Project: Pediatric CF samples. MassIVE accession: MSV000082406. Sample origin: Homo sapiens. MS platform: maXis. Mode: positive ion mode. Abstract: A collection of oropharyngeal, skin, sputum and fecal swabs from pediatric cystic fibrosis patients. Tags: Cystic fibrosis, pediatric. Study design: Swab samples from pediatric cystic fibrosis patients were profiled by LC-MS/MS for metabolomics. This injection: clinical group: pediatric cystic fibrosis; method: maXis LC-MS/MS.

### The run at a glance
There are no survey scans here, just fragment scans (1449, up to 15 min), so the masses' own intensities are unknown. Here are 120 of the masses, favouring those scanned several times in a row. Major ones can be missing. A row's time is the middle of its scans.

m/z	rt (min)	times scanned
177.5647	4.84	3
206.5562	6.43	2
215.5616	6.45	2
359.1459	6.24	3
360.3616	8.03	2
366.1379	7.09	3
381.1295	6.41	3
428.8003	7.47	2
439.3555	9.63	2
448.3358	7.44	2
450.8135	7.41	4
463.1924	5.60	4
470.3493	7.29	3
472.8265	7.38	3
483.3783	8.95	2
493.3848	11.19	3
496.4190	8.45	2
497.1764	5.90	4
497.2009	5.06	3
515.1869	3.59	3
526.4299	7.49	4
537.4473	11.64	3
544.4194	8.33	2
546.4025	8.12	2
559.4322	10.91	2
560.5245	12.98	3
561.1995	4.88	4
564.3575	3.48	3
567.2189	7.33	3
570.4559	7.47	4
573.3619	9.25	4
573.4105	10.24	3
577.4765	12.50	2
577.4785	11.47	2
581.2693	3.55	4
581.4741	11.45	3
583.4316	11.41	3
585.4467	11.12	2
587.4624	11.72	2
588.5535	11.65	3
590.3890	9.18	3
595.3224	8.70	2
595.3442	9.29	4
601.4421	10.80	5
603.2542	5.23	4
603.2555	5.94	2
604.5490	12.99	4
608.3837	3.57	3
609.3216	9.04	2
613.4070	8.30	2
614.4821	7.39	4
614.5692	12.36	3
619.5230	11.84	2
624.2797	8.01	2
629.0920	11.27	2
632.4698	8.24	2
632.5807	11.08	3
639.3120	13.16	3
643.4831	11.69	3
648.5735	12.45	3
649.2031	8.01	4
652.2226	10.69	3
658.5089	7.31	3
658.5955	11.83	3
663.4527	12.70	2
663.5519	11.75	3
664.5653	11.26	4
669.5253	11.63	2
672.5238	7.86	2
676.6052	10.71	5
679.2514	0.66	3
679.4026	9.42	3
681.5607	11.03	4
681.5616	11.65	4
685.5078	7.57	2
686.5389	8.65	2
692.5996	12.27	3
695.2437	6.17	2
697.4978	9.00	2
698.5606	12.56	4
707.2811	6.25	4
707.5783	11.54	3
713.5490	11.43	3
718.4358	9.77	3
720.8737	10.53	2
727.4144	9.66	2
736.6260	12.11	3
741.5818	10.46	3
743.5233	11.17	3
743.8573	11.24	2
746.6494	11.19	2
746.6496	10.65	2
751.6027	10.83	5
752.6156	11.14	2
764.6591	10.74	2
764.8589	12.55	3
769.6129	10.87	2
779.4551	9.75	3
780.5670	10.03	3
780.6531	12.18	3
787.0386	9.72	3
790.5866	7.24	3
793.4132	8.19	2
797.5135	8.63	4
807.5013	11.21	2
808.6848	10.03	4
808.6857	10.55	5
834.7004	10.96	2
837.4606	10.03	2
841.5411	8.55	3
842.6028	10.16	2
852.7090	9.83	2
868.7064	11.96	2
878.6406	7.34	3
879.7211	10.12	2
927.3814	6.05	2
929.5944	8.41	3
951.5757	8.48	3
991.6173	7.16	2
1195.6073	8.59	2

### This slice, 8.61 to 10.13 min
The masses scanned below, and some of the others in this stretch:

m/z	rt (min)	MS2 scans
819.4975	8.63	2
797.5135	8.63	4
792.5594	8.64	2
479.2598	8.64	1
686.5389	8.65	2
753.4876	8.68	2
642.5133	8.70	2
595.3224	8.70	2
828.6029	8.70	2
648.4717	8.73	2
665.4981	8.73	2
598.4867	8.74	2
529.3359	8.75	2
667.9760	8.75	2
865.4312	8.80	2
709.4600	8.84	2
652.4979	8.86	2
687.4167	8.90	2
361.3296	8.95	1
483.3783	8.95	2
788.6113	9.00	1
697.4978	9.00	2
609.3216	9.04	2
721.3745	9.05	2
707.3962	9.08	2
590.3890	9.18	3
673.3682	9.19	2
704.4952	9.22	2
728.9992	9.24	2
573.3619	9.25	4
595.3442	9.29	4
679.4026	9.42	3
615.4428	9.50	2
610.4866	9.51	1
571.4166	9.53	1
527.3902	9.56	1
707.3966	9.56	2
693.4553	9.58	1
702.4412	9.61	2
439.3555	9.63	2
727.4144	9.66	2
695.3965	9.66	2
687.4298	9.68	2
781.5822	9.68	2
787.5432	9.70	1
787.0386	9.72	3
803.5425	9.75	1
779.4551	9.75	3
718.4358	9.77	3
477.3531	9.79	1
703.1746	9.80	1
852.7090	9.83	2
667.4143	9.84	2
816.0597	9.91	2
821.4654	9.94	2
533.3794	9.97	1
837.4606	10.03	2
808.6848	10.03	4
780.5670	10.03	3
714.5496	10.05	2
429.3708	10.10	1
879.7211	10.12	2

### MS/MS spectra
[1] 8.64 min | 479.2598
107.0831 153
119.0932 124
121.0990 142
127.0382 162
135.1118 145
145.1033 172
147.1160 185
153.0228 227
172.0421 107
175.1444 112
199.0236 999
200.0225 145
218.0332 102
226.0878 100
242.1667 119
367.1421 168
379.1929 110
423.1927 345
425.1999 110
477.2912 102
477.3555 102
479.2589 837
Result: The ion is C24H40NaO8+.
Peaks: 127.0382 C6H7O3+; 147.1160 C11H15+; 199.0236 C8H7O6+; 242.1667 C17H22O+•; 479.2589 C24H40NaO8+ precursor

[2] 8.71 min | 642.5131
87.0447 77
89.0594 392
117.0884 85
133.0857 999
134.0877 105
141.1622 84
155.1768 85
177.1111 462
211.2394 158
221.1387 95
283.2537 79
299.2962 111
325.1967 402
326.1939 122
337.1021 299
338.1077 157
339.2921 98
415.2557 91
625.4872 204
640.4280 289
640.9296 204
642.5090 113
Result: Likely formula C33H68O10 ([M+NH4]+, ion C33H72NO10+). Likely class: Organooxygen compounds.
Peaks: 87.0447 C4H7O2+; 89.0594 C4H9O2+; 133.0857 C6H13O3+; 177.1111 C8H17O4+; 221.1387 C10H21O5+; 326.1939 C17H28NO5+; 625.4872 C33H69O10+ (loss of NH3); 642.5090 C33H72NO10+ precursor
Ranked candidates for C33H68O10 [M+NH4]+: CCCCCCCCCCCCCCCOCCOCCOCCOCCOCCOCCOCCOCCOCCO 0.38; other 0.62

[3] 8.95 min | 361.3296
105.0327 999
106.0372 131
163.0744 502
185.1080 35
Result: Ranked ion formulas (unconfirmed): C21H45O4+, score 0.81. The first would be C21H44O4 as [M+H]+.

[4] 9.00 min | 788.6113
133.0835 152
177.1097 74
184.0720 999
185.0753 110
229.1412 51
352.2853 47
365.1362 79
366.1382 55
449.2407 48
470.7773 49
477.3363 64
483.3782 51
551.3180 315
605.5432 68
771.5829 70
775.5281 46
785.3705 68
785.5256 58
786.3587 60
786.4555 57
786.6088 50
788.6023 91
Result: PC 36:1, C44H86NO8P, [M+H]+; phosphatidylcholine by its class-specific fragments. Sum composition; the individual chains are not resolved.
Peaks: 184.0720 C5H15NO4P+; 352.2853 C21H38NO3+; 483.3782 C25H56O6P+

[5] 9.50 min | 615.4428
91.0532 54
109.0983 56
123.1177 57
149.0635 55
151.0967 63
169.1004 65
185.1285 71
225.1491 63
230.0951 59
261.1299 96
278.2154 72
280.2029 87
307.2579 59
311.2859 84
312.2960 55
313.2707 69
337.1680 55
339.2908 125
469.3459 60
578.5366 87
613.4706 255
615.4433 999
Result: Tentative composition C32H64NaO9+. This ion alone may not settle the call.

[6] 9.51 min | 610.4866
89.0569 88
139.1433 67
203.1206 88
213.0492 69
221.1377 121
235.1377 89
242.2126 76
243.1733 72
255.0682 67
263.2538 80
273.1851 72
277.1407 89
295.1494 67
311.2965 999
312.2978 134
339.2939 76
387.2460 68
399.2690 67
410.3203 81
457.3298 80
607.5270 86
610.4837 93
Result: The ion is C32H68NO9+. A better scan would help confirm this.

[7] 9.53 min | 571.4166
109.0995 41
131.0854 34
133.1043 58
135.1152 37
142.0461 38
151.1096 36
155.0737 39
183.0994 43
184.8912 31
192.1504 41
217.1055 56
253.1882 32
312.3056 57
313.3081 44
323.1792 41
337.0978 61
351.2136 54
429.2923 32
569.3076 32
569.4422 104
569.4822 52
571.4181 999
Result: Tentative composition C30H60NaO8+.

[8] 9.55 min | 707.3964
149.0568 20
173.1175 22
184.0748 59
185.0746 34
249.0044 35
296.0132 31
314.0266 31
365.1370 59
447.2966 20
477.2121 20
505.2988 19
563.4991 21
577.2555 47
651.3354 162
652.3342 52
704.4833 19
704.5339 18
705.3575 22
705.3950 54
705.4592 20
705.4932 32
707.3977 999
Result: Neutral losses: C4H8 to 651.3354. By mass alone: 173.1175 C9H17O3+.

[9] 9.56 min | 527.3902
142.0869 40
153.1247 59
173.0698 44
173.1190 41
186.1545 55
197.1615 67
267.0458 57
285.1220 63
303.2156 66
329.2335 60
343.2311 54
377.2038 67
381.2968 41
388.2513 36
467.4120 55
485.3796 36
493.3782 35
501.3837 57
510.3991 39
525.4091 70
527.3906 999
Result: The ion is C28H56NaO7+. This ion alone may not settle the call.

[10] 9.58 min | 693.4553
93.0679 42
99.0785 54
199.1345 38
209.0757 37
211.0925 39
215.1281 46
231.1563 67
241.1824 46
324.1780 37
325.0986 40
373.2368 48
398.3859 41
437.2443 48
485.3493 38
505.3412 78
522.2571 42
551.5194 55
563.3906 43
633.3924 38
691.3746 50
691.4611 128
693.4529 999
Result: The ion is C37H66NaO10+. A better scan would help confirm this.

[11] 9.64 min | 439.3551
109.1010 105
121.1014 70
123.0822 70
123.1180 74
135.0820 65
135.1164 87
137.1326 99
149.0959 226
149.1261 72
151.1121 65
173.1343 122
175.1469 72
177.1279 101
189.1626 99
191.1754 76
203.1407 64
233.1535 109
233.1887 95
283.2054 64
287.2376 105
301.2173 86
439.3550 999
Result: The ion is C30H47O2+.
Peaks: 109.1010 C8H13+; 121.1014 C9H13+; 135.1164 C10H15+; 137.1326 C10H17+; 149.0959 C10H13O+; 151.1121 C10H15O+; 175.1469 C13H19+; 177.1279 C12H17O+; 189.1626 C14H21+; 233.1535 C15H21O2+; 233.1887 C16H25O+; 283.2054 C20H27O+; 287.2376 C20H31O+; 439.3550 C30H47O2+ precursor

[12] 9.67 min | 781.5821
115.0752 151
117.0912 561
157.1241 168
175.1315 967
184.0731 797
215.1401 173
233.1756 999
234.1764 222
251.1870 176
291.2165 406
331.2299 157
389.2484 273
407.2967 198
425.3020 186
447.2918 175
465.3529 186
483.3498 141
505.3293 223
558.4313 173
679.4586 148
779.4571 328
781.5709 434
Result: By mass alone: 117.0912 C6H13O2+, 115.0752 C6H11O2+.

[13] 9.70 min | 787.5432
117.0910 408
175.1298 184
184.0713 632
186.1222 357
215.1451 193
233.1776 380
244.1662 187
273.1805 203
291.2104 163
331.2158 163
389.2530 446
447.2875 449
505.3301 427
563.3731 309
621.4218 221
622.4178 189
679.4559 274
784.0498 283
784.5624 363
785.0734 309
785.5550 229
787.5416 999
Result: By mass alone: 117.0910 C6H13O2+.

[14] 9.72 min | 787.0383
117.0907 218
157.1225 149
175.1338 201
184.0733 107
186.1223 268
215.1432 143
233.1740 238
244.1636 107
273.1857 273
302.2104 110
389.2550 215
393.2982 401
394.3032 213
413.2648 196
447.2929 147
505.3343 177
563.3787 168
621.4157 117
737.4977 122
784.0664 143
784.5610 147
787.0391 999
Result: By mass alone: 157.1225 C9H17O2+, 117.0907 C6H13O2+.

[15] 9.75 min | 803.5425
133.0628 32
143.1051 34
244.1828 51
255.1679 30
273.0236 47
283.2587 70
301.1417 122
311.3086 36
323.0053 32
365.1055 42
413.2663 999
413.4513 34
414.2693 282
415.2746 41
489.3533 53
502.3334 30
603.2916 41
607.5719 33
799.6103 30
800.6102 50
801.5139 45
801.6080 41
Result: The ion is C48H76NaO8+.
Peaks: 489.3533 C28H50NaO5+

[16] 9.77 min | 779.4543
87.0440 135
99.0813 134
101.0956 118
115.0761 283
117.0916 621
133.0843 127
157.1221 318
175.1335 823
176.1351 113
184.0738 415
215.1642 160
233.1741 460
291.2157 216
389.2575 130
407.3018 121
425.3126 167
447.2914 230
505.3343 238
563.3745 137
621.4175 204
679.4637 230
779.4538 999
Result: By mass alone: 157.1221 C9H17O2+, 87.0440 C4H7O2+.

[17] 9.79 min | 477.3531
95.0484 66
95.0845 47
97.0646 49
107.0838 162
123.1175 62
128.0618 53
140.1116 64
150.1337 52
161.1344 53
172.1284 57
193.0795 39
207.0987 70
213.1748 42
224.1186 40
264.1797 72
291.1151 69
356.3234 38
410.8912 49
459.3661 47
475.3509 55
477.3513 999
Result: By mass alone: 97.0646 C6H9O+, 95.0845 C7H11+.

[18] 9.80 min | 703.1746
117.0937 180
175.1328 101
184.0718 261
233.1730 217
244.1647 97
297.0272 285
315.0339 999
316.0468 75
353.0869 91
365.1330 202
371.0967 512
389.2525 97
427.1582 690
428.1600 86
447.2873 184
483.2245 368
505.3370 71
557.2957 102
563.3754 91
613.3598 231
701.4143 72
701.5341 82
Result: Ranked ion formulas (unconfirmed): C32H37BrFN4O8+, score 0.89. The first would be C32H36BrFN4O8 as [M+H]+. Assuming C32H37BrFN4O8+: peaks explained: 244.1647 C11H22N3O3+, 175.1328 C9H19O3+.

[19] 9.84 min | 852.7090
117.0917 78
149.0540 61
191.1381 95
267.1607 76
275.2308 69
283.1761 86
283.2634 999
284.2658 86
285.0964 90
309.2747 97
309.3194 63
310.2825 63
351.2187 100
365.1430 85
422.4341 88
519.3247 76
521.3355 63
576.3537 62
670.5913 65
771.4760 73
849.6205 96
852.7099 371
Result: Tentative composition C54H94NO6+.
Peaks: 117.0917 C6H13O2+; 283.2634 C18H35O2+; 351.2187 C23H29NO2+•; 422.4341 C28H56NO+; 852.7099 C54H94NO6+ precursor

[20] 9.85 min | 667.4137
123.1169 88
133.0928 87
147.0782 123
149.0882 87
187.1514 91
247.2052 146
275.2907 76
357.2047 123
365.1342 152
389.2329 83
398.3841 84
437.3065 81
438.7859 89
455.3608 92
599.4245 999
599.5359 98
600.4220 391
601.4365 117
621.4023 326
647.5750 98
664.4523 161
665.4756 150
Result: Tentative composition C38H60NaO8+. A better scan would help confirm this.
Peaks: 123.1169 C9H15+; 147.0782 C8H12NaO+; 247.2052 C17H27O+; 357.2047 C22H29O4+; 365.1342 C20H22NaO5+; 389.2329 C23H33O5+

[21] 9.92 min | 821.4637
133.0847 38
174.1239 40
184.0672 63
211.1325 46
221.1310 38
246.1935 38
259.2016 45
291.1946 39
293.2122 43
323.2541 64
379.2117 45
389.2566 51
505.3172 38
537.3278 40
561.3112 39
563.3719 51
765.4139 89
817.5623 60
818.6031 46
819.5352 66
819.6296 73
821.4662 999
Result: Tentative composition C42H70NaO14+.
Peaks: 133.0847 C6H13O3+; 211.1325 C12H19O3+; 221.1310 C17H17+; 259.2016 C16H28NaO+; 291.1946 C18H27O3+; 323.2541 C18H36NaO3+; 379.2117 C21H31O6+; 505.3172 C29H45O7+; 537.3278 C26H49O11+; 561.3112 C24H49O14+; 821.4662 C42H70NaO14+ precursor

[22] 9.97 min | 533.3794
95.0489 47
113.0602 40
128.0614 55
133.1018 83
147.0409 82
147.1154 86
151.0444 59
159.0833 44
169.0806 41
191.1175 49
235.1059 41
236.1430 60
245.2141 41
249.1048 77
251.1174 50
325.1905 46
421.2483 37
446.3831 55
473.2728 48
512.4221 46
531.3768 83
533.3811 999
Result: Tentative composition C30H54NaO6+. This ion alone may not settle the call.

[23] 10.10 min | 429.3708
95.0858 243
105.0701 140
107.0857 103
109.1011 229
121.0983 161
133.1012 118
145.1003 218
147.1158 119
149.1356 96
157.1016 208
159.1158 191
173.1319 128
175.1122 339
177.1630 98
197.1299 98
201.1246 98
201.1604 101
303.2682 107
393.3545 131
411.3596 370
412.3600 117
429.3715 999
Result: Likely formula C29H48O2 ([M+H]+, ion C29H49O2+). Likely class: Steroids and steroid derivatives.
Peaks: 95.0858 C7H11+; 105.0701 C8H9+; 107.0857 C8H11+; 109.1011 C8H13+; 133.1012 C10H13+; 145.1003 C11H13+; 147.1158 C11H15+; 157.1016 C12H13+; 159.1158 C12H15+; 173.1319 C13H17+; 175.1122 C12H15O+; 177.1630 C13H21+; 303.2682 C21H35O+; 411.3596 C29H47O+ (loss of H2O); 429.3715 C29H49O2+ precursor
Ranked candidates for C29H48O2 [M+H]+: CCC(CCC(C)C1CCC2C3C(=O)C=C4CC(O)CCC4(C)C3CCC12C)C(C)C 0.26; CC(C)CCCC(C)C1CCC2(C)C3=C(CCC12C)C1(C)CCC(O)C(C)C1CC3=O 0.06; CC(C)CCCC(C)C1CCC2C3C(=O)C=C4C(C)(C)C(O)CCC4(C)C3CCC12C 0.05; CCC(CCC(C)C1CCC2C3=CCC4CC(O)CCC4(C)C3C(=O)CC21C)C(C)C 0.03; other 0.60

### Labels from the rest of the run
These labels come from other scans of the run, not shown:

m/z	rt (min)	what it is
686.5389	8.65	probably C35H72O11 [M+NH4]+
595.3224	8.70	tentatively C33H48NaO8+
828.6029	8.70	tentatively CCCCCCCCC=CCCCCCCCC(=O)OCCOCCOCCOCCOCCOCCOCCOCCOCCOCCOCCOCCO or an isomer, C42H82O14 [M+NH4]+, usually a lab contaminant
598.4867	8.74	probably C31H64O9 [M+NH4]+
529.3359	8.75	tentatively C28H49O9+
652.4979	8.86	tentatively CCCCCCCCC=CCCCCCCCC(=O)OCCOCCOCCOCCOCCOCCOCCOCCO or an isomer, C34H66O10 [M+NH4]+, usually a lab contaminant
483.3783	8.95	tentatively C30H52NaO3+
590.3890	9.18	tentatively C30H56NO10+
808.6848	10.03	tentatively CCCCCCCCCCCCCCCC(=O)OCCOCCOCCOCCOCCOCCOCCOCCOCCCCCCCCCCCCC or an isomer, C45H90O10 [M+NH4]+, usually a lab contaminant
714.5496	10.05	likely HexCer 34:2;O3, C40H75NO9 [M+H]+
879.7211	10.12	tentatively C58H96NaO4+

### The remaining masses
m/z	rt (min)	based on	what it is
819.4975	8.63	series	probably a PEG-type polymer or detergent, one of a series 44.026 Da apart in neutral mass
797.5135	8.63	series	probably a PEG-type polymer or detergent, one of a series 44.026 Da apart in neutral mass
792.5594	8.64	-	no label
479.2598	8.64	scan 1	C24H40NaO8+
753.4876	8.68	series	probably a PEG-type polymer or detergent, one of a series 44.026 Da apart in neutral mass
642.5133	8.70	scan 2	probably C33H68O10 [M+NH4]+
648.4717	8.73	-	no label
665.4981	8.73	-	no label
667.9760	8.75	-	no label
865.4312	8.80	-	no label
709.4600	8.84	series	probably a PEG-type polymer or detergent, one of a series 44.026 Da apart in neutral mass
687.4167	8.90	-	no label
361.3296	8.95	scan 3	no label
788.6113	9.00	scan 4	PC 36:1, C44H86NO8P [M+H]+
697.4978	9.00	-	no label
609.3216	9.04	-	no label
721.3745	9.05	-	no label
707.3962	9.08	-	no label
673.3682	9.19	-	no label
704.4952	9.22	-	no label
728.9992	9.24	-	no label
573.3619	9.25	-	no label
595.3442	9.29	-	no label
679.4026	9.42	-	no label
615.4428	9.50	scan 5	tentatively C32H64NaO9+
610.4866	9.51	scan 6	probably C32H68NO9+
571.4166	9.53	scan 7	tentatively C30H60NaO8+
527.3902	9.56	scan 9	probably C28H56NaO7+
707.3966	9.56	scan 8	no label
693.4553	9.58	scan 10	probably C37H66NaO10+
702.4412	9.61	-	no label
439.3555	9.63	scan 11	C30H47O2+
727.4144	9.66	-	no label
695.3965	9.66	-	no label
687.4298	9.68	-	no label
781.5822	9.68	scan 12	no label
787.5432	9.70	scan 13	no label
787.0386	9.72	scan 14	no label
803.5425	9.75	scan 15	C48H76NaO8+
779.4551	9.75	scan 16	no label
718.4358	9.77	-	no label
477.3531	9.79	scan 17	no label
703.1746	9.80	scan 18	no label
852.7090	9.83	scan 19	tentatively C54H94NO6+
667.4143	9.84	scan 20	tentatively C38H60NaO8+
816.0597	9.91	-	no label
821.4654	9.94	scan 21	tentatively C42H70NaO14+
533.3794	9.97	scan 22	tentatively C30H54NaO6+
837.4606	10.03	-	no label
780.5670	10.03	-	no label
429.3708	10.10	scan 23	probably C29H48O2 [M+H]+